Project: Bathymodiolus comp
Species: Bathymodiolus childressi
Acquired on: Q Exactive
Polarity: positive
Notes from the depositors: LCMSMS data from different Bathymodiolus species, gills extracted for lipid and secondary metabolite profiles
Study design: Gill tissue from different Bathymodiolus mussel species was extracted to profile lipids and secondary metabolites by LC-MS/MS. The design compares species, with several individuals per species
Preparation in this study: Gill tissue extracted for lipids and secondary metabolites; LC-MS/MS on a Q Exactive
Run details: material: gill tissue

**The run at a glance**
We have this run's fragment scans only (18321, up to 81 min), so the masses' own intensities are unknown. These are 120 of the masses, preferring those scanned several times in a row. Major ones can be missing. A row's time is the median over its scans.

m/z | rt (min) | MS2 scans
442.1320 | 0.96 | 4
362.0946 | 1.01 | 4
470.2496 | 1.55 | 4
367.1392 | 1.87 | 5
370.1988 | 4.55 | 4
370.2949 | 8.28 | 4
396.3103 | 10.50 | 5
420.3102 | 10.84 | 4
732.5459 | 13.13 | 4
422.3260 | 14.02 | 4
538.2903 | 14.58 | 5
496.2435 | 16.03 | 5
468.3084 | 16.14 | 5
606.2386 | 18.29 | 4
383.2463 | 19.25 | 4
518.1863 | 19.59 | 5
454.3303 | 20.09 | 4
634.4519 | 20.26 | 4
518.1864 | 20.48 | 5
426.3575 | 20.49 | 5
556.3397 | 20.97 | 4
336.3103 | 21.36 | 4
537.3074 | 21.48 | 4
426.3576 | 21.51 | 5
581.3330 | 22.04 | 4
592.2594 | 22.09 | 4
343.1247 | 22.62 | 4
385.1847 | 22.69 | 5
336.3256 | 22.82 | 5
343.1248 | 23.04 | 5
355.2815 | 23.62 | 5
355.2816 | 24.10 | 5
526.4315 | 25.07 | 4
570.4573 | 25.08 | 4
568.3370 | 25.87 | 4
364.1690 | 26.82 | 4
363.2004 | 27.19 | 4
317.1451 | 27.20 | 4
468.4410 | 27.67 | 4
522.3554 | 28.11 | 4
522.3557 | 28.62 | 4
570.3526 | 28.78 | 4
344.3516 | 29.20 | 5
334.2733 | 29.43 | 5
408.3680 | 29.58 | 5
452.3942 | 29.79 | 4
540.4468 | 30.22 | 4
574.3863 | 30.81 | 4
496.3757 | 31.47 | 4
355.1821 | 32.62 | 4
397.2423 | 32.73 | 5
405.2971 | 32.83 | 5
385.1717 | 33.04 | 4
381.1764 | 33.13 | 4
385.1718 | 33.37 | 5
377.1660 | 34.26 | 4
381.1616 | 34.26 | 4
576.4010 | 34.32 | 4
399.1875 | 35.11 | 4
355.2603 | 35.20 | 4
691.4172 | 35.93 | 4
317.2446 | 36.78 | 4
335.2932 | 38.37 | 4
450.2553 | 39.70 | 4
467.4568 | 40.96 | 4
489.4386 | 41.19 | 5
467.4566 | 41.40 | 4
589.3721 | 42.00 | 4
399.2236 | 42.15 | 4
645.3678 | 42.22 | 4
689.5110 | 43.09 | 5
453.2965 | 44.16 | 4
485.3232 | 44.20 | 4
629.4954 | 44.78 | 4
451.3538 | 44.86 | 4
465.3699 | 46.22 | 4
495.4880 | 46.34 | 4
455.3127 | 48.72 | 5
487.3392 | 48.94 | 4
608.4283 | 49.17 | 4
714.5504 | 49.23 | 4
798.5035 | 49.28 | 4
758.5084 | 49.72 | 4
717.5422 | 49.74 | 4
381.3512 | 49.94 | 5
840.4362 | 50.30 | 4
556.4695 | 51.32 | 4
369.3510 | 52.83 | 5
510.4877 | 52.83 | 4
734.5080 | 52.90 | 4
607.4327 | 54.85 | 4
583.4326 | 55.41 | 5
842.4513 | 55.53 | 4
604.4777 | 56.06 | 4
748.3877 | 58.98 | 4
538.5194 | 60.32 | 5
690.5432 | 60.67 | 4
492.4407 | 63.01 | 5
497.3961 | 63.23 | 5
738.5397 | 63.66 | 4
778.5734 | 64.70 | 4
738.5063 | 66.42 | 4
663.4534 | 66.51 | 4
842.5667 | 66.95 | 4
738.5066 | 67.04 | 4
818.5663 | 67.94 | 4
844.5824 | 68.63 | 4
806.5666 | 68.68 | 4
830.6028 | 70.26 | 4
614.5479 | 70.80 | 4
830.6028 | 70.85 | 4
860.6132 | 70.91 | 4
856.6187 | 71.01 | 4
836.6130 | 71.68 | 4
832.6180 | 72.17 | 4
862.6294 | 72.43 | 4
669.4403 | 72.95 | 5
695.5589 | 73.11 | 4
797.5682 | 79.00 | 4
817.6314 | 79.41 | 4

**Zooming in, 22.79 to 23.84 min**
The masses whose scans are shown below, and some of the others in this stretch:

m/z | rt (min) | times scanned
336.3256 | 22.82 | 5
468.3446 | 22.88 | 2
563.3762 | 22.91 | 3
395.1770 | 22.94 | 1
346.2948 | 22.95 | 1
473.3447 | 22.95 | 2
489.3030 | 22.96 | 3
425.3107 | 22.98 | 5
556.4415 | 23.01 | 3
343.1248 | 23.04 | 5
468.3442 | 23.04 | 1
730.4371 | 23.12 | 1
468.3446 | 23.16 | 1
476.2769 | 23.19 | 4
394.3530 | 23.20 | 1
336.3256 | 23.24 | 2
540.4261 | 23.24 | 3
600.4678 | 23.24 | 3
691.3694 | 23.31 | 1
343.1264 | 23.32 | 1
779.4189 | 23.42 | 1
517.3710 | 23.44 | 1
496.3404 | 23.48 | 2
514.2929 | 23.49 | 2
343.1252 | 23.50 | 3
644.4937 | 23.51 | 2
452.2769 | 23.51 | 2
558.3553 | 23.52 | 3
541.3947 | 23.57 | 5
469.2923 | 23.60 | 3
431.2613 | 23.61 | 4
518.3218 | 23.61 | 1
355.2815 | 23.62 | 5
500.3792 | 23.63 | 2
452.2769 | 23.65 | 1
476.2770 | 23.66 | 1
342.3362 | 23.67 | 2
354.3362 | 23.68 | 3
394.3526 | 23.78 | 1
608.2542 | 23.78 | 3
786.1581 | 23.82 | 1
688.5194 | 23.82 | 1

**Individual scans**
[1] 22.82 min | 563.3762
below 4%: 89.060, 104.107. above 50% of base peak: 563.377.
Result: The ion is C27H56NaO10+. Another ion of the same compound would help confirm this.

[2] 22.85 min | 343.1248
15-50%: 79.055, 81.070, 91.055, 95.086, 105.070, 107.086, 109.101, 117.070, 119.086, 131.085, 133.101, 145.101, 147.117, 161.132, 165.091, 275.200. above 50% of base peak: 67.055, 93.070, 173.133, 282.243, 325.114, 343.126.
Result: Precursor loses H2O to 325.114. Small ions: 161.132 C12H17+, 147.117 C11H15+, 133.101 C10H13+, 131.085 C10H11+, 119.086 C9H11+, 117.070 C9H9+, 109.101 C8H13+, 107.086 C8H11+, 105.070 C8H9+, 95.086 C7H11+, 93.070 C7H9+, 91.055 C7H7+, 81.070 C6H9+, 79.055 C6H7+, 67.055 C5H7+. No confident formula. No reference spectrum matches.

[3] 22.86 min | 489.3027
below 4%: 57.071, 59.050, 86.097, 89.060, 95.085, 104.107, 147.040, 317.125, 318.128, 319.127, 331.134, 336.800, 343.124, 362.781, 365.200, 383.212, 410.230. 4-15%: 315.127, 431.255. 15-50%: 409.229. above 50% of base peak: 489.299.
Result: Small ions: 104.107 C5H14NO+, 95.085 C7H11+, 89.060 C4H9O2+, 86.097 C5H12N+. No confident formula. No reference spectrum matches.

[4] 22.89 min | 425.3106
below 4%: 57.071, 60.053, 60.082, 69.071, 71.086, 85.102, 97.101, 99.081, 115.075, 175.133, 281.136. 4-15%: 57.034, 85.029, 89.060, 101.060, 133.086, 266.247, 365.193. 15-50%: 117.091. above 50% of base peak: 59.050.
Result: Likely PPG (7), CC(O)COC(C)COC(C)COC(C)COC(C)COC(C)COC(C)CO (C21H44O8, [M+H]+). Class: Organooxygen compounds.
Peak formulas, by exact mass:
m/z 57.034 C3H5O+
m/z 59.050 C3H7O+
m/z 85.029 C4H5O2+
m/z 89.060 C4H9O2+ (*COC(C)CO)
m/z 101.060 C5H9O2+
m/z 117.091 C6H13O2+
m/z 133.086 C6H13O3+
Possible structures for C21H44O8 [M+H]+ (probability):
PPG (7), CC(O)COC(C)COC(C)COC(C)COC(C)COC(C)COC(C)CO (0.71)
not listed (0.29)

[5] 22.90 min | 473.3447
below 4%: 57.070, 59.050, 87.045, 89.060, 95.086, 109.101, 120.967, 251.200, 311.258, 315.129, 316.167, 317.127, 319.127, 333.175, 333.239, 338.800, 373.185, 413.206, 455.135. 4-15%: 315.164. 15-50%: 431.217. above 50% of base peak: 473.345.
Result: Tentative composition C24H50NaO7+. Another ion of the same compound would help confirm this.

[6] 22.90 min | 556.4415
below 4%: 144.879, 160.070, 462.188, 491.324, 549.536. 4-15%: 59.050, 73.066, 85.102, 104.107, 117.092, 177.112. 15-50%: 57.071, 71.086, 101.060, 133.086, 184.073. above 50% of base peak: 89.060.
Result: [M+NH4]+ of C28H58O9; probably Octaethylene glycol monododecyl ether, CCCCCCCCCCCCOCCOCCOCCOCCOCCOCCOCCOCCO or a near isomer. Class: Organooxygen compounds.
Peak formulas, by exact mass:
m/z 57.071 C4H9+
m/z 59.050 C3H7O+
m/z 71.086 C5H11+
m/z 73.066 C4H9O+
m/z 85.102 C6H13+
m/z 89.060 C4H9O2+
m/z 101.060 C5H9O2+
m/z 117.092 C6H13O2+
m/z 133.086 C6H13O3+
m/z 177.112 C8H17O4+

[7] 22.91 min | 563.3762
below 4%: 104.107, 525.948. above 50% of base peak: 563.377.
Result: The ion is C27H56NaO10+. Another ion of the same compound would help confirm this.

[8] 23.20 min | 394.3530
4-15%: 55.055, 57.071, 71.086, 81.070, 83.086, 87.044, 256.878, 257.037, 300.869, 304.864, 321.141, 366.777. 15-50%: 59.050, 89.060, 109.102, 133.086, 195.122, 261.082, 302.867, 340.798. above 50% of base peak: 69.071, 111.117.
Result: C21H48NO5+; most likely C21H44O5 as [M+NH4]+. No structure assigned.
Peak formulas, by exact mass:
m/z 55.055 C4H7+
m/z 57.071 C4H9+
m/z 59.050 C3H7O+
m/z 69.071 C5H9+
m/z 71.086 C5H11+
m/z 81.070 C6H9+
m/z 83.086 C6H11+
m/z 87.044 C4H7O2+
m/z 109.102 C8H13+
m/z 111.117 C8H15+
m/z 195.122 C8H19O5+ (C13H29N lost)

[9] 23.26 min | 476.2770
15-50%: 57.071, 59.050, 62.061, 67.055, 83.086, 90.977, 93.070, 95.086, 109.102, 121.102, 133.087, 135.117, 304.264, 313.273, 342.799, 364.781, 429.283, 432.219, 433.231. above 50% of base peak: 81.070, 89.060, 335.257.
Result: Tentative composition C23H43NO7P+. Class: Glycerophospholipids.
Peak formulas, by exact mass:
m/z 57.071 C4H9+
m/z 59.050 C3H7O+
m/z 62.061 C2H8NO+
m/z 67.055 C5H7+
m/z 81.070 C6H9+
m/z 83.086 C6H11+
m/z 89.060 C4H9O2+
m/z 93.070 C7H9+
m/z 95.086 C7H11+
m/z 109.102 C8H13+
m/z 121.102 C9H13+
m/z 133.087 C6H13O3+
m/z 135.117 C10H15+
m/z 304.264 C20H34NO+ (C3H9O6P lost)

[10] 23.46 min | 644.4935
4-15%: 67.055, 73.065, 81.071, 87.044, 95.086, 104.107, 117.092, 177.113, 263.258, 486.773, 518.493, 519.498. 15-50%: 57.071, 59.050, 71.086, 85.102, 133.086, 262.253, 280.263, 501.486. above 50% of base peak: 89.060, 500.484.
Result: The ion is C32H70NO11+. Class: Organooxygen compounds.
Peak formulas, by exact mass:
m/z 57.071 C4H9+
m/z 59.050 C3H7O+
m/z 67.055 C5H7+
m/z 71.086 C5H11+
m/z 73.065 C4H9O+
m/z 81.071 C6H9+
m/z 85.102 C6H13+
m/z 87.044 C4H7O2+
m/z 89.060 C4H9O2+
m/z 95.086 C7H11+
m/z 117.092 C6H13O2+
m/z 133.086 C6H13O3+
m/z 177.113 C8H17O4+
m/z 262.253 C18H32N+

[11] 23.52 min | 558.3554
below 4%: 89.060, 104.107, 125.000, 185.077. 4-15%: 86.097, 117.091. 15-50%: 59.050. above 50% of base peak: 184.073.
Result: LPC 21:4, C29H52NO7P, [M+H]+; lysophosphatidylcholine by its class-specific fragments. Double-bond position and branching are not determined.
Peak formulas, by exact mass:
m/z 59.050 C3H7O+
m/z 86.097 C5H12N+
m/z 117.091 C6H13O2+
m/z 184.073 C5H15NO4P+

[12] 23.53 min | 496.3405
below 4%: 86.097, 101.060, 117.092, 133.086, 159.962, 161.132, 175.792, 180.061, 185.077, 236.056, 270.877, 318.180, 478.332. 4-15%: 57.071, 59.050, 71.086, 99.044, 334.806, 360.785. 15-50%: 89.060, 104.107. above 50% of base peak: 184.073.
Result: [M+H]+ of LPC 16:0, C24H50NO7P (rule-based lipid annotation). The spectrum gives chain length, not branching or attachment site.
Peak formulas, by exact mass:
m/z 57.071 C4H9+
m/z 59.050 C3H7O+
m/z 71.086 C5H11+
m/z 99.044 C5H7O2+
m/z 104.107 C5H14NO+
m/z 184.073 C5H15NO4P+

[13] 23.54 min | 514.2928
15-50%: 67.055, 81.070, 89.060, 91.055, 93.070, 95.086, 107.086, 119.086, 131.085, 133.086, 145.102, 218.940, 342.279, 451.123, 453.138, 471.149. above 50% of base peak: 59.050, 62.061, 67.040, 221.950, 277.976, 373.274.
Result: [M+H]+ of LPE 21:5, C26H44NO7P (rule-based lipid annotation). The chain is known only by its carbons and double bonds.
Peak formulas, by exact mass:
m/z 59.050 C3H7O+
m/z 62.061 C2H8NO+
m/z 67.055 C5H7+
m/z 81.070 C6H9+
m/z 91.055 C7H7+
m/z 93.070 C7H9+
m/z 95.086 C7H11+
m/z 107.086 C8H11+
m/z 119.086 C9H11+
m/z 131.085 C10H11+
m/z 145.102 C11H13+
m/z 342.279 C23H36NO+ (C3H9O6P lost)
m/z 373.274 C24H37O3+ (C2H8NO4P lost)

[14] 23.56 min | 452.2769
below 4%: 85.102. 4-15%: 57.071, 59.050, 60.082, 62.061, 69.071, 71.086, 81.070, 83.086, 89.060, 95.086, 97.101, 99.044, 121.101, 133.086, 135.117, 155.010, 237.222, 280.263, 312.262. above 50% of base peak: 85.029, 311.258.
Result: LPE 16:1, C21H42NO7P, [M+H]+; lysophosphatidylethanolamine by its class-specific fragments. The chain is known only by its carbons and double bonds.
Peak formulas, by exact mass:
m/z 57.071 C4H9+
m/z 59.050 C3H7O+
m/z 62.061 C2H8NO+
m/z 69.071 C5H9+
m/z 71.086 C5H11+
m/z 81.070 C6H9+
m/z 83.086 C6H11+
m/z 85.029 C4H5O2+
m/z 89.060 C4H9O2+
m/z 95.086 C7H11+
m/z 97.101 C7H13+
m/z 99.044 C5H7O2+
m/z 121.101 C9H13+
m/z 133.086 C6H13O3+
m/z 135.117 C10H15+
m/z 155.010 C3H8O5P+
m/z 237.222 C16H29O+
m/z 280.263 C18H34NO+ (C3H9O6P lost)
m/z 311.258 C19H35O3+ (C2H8NO4P lost)

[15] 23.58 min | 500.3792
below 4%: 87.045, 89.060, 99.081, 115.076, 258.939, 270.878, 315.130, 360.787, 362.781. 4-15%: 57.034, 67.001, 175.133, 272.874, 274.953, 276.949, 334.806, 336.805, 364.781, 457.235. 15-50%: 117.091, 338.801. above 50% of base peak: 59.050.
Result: [M+NH4]+ of C24H50O9: PPG (8), CC(O)COC(C)COC(C)COC(C)COC(C)COC(C)COC(C)COC(C)CO, or an isomer much like it. Class: Organooxygen compounds.
Peak formulas, by exact mass:
m/z 57.034 C3H5O+
m/z 59.050 C3H7O+
m/z 117.091 C6H13O2+
m/z 175.133 C9H19O3+
Possible structures for C24H50O9 [M+NH4]+ (probability):
PPG (8), CC(O)COC(C)COC(C)COC(C)COC(C)COC(C)COC(C)COC(C)CO (0.36)
CC(O)COC(C)COC(C)COC(C)COCC(C)OCC(C)OCC(C)OCC(C)O (0.10)
not listed (0.54)

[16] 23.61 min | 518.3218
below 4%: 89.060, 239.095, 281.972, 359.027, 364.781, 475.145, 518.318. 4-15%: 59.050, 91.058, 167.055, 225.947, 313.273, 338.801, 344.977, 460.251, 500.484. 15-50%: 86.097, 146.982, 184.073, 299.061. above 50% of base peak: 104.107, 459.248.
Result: C24H50NO7P, [M+Na]+: LPC 16:0 or an isomer (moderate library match). Branching and the place of the chain on the backbone are not determined. Compound class: lysophosphatidylcholine.
Peak formulas, by exact mass:
m/z 86.097 C5H12N+
m/z 104.107 C5H14NO+
m/z 146.982 C2H5NaO4P+
m/z 459.248 C21H41NaO7P+ (C3H9N lost)
m/z 518.318 C24H50NNaO7P+ precursor

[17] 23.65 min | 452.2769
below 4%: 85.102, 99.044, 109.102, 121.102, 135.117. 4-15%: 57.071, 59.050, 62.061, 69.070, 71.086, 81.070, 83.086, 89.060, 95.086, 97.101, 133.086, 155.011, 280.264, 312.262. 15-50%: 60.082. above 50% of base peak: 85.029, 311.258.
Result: Lipid: LPE 16:1 (C21H42NO7P, [M+H]+).
Peak formulas, by exact mass:
m/z 57.071 C4H9+
m/z 59.050 C3H7O+
m/z 62.061 C2H8NO+
m/z 69.070 C5H9+
m/z 71.086 C5H11+
m/z 81.070 C6H9+
m/z 83.086 C6H11+
m/z 85.029 C4H5O2+
m/z 89.060 C4H9O2+
m/z 95.086 C7H11+
m/z 97.101 C7H13+
m/z 133.086 C6H13O3+
m/z 155.011 C3H8O5P+
m/z 280.264 C18H34NO+ (C3H9O6P lost)
m/z 311.258 C19H35O3+ (C2H8NO4P lost)

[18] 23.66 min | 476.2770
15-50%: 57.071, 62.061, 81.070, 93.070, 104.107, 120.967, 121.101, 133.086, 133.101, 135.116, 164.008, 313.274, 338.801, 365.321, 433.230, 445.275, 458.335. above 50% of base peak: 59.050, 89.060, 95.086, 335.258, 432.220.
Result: lysophosphatidylethanolamine; LPE 18:3; C23H42NO7P; [M+H]+.
Peak formulas, by exact mass:
m/z 57.071 C4H9+
m/z 59.050 C3H7O+
m/z 62.061 C2H8NO+
m/z 81.070 C6H9+
m/z 89.060 C4H9O2+
m/z 93.070 C7H9+
m/z 95.086 C7H11+
m/z 121.101 C9H13+
m/z 133.086 C6H13O3+
m/z 133.101 C10H13+
m/z 135.116 C10H15+
m/z 313.274 C19H37O3+ (C4H6NO4P lost)
m/z 335.258 C21H35O3+ (C2H8NO4P lost)

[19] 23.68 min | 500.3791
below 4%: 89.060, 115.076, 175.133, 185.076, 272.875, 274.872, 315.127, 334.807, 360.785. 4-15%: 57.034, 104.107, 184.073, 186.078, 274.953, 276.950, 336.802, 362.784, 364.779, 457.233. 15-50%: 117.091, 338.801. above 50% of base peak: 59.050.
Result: [M+NH4]+ of C24H50O9: PPG (8), CC(O)COC(C)COC(C)COC(C)COC(C)COC(C)COC(C)COC(C)CO, or an isomer much like it. Class: Organooxygen compounds.
Peak formulas, by exact mass:
m/z 57.034 C3H5O+
m/z 59.050 C3H7O+
m/z 117.091 C6H13O2+
Possible structures for C24H50O9 [M+NH4]+ (probability):
PPG (8), CC(O)COC(C)COC(C)COC(C)COC(C)COC(C)COC(C)COC(C)CO (0.36)
CC(O)COC(C)COC(C)COC(C)COCC(C)OCC(C)OCC(C)OCC(C)O (0.10)
not listed (0.54)

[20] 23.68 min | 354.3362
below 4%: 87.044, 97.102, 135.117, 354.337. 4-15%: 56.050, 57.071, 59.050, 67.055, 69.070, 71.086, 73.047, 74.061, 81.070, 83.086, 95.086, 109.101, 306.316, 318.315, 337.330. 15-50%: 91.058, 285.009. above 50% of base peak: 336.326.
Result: The ion is C22H44NO2+.
Peak formulas, by exact mass:
m/z 56.050 C3H6N+
m/z 57.071 C4H9+
m/z 59.050 C3H7O+
m/z 67.055 C5H7+
m/z 69.070 C5H9+
m/z 71.086 C5H11+
m/z 74.061 C3H8NO+
m/z 81.070 C6H9+
m/z 83.086 C6H11+
m/z 95.086 C7H11+
m/z 109.101 C8H13+
m/z 306.316 C21H40N+ (CH4O2 lost)
m/z 318.315 C22H40N+ (2 H2O lost)
m/z 336.326 C22H42NO+ (H2O lost)
m/z 354.337 C22H44NO2+ precursor

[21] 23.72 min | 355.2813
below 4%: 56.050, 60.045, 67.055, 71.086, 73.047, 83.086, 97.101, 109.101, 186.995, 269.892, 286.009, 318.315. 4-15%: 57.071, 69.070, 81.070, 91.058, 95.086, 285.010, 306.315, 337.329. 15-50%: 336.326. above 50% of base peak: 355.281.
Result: Small ions: 109.101 C8H13+, 97.101 C7H13+, 95.086 C7H11+, 83.086 C6H11+, 81.070 C6H9+, 69.070 C5H9+, 67.055 C5H7+, 60.045 C2H6NO+, 56.050 C3H6N+. No confident formula. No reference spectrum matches.

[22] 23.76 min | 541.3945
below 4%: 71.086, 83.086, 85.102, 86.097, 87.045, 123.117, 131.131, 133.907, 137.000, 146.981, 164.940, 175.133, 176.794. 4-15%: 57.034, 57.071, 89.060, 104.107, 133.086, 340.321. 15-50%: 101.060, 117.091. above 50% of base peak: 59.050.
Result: Tentatively PPG (9), CC(O)COC(C)COC(C)COC(C)COC(C)COC(C)COC(C)COC(C)COC(C)CO (C27H56O10, [M+H]+). Class: Organooxygen compounds.
Peak formulas, by exact mass:
m/z 57.034 C3H5O+
m/z 57.071 C4H9+
m/z 59.050 C3H7O+
m/z 89.060 C4H9O2+
m/z 101.060 C5H9O2+
m/z 117.091 C6H13O2+
m/z 133.086 C6H13O3+
Possible structures for C27H56O10 [M+H]+ (probability):
PPG (9), CC(O)COC(C)COC(C)COC(C)COC(C)COC(C)COC(C)COC(C)COC(C)CO (0.63)
not listed (0.37)

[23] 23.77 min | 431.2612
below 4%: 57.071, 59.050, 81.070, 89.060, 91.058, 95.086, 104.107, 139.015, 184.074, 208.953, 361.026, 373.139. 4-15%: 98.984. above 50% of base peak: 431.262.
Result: C20H40NaO8+; most likely C20H40O8 as [M+Na]+. No structure assigned. Class: Carboxylic acids and derivatives. Another ion of the same compound would help confirm this.
Peak formulas, by exact mass:
m/z 57.071 C4H9+
m/z 59.050 C3H7O+
m/z 81.070 C6H9+
m/z 89.060 C4H9O2+
m/z 95.086 C7H11+
m/z 431.262 C20H40NaO8+ precursor

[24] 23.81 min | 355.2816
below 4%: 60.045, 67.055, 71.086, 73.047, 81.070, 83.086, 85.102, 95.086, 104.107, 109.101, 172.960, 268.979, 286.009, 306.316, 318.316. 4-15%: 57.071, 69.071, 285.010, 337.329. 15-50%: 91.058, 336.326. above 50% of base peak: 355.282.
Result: Small ions: 109.101 C8H13+, 104.107 C5H14NO+, 95.086 C7H11+, 85.102 C6H13+, 83.086 C6H11+, 81.070 C6H9+, 71.086 C5H11+, 67.055 C5H7+, 60.045 C2H6NO+. No confident formula. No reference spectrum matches.

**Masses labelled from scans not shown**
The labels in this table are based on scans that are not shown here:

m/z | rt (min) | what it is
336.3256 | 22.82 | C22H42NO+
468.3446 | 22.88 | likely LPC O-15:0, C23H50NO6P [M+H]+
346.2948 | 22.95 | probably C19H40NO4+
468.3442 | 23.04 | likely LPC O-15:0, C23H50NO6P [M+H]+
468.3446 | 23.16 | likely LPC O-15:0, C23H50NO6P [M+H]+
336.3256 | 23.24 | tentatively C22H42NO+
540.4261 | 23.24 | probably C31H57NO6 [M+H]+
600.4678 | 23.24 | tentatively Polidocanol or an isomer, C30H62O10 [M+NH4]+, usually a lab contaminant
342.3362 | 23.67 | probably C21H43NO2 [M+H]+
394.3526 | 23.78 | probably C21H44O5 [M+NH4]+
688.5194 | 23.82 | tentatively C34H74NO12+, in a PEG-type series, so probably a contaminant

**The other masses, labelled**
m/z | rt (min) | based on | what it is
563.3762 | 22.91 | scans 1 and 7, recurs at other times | probably C27H56NaO10+ (perhaps background, or a peak's tail)
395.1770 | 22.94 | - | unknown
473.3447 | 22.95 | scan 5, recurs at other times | tentatively C24H50NaO7+ (perhaps background, or a peak's tail)
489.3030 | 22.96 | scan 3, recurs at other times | unknown (perhaps background, or a peak's tail)
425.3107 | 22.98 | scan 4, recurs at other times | likely PPG (7), C21H44O8 [M+H]+, usually a lab contaminant (perhaps background, or a peak's tail)
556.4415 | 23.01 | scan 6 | likely Octaethylene glycol monododecyl ether or an isomer, C28H58O9 [M+NH4]+, usually a lab contaminant
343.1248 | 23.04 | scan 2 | unknown
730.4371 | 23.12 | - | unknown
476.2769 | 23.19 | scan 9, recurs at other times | tentatively C23H43NO7P+ (perhaps background, or a peak's tail)
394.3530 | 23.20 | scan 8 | probably C21H44O5 [M+NH4]+
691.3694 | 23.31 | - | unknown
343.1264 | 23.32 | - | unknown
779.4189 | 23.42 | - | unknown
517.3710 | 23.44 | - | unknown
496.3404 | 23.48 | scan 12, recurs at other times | LPC 16:0, C24H50NO7P [M+H]+ (perhaps background, or a peak's tail)
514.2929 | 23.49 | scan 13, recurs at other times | LPE 21:5, C26H44NO7P [M+H]+ (perhaps background, or a peak's tail)
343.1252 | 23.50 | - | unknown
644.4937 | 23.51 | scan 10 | C32H70NO11+, in a PEG-type series, so probably a contaminant
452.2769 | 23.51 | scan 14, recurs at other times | LPE 16:1, C21H42NO7P [M+H]+ (perhaps background, or a peak's tail)
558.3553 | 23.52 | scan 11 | LPC 21:4, C29H52NO7P [M+H]+
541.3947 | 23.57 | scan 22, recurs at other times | tentatively PPG (9), C27H56O10 [M+H]+, usually a lab contaminant (perhaps background, or a peak's tail)
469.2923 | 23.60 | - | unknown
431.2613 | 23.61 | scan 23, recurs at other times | probably C20H40O8 [M+Na]+ (perhaps background, or a peak's tail)
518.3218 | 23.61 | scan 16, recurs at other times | tentatively LPC 16:0 or an isomer, C24H50NO7P [M+Na]+ (perhaps background, or a peak's tail)
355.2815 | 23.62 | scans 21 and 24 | unknown
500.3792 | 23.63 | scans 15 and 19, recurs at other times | PPG (8) or an isomer, C24H50O9 [M+NH4]+, usually a lab contaminant (perhaps background, or a peak's tail)
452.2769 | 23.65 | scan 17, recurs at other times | LPE 16:1, C21H42NO7P [M+H]+ (perhaps background, or a peak's tail)
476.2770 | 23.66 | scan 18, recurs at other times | LPE 18:3, C23H42NO7P [M+H]+ (perhaps background, or a peak's tail)
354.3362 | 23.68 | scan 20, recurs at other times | C22H44NO2+ (perhaps background, or a peak's tail)
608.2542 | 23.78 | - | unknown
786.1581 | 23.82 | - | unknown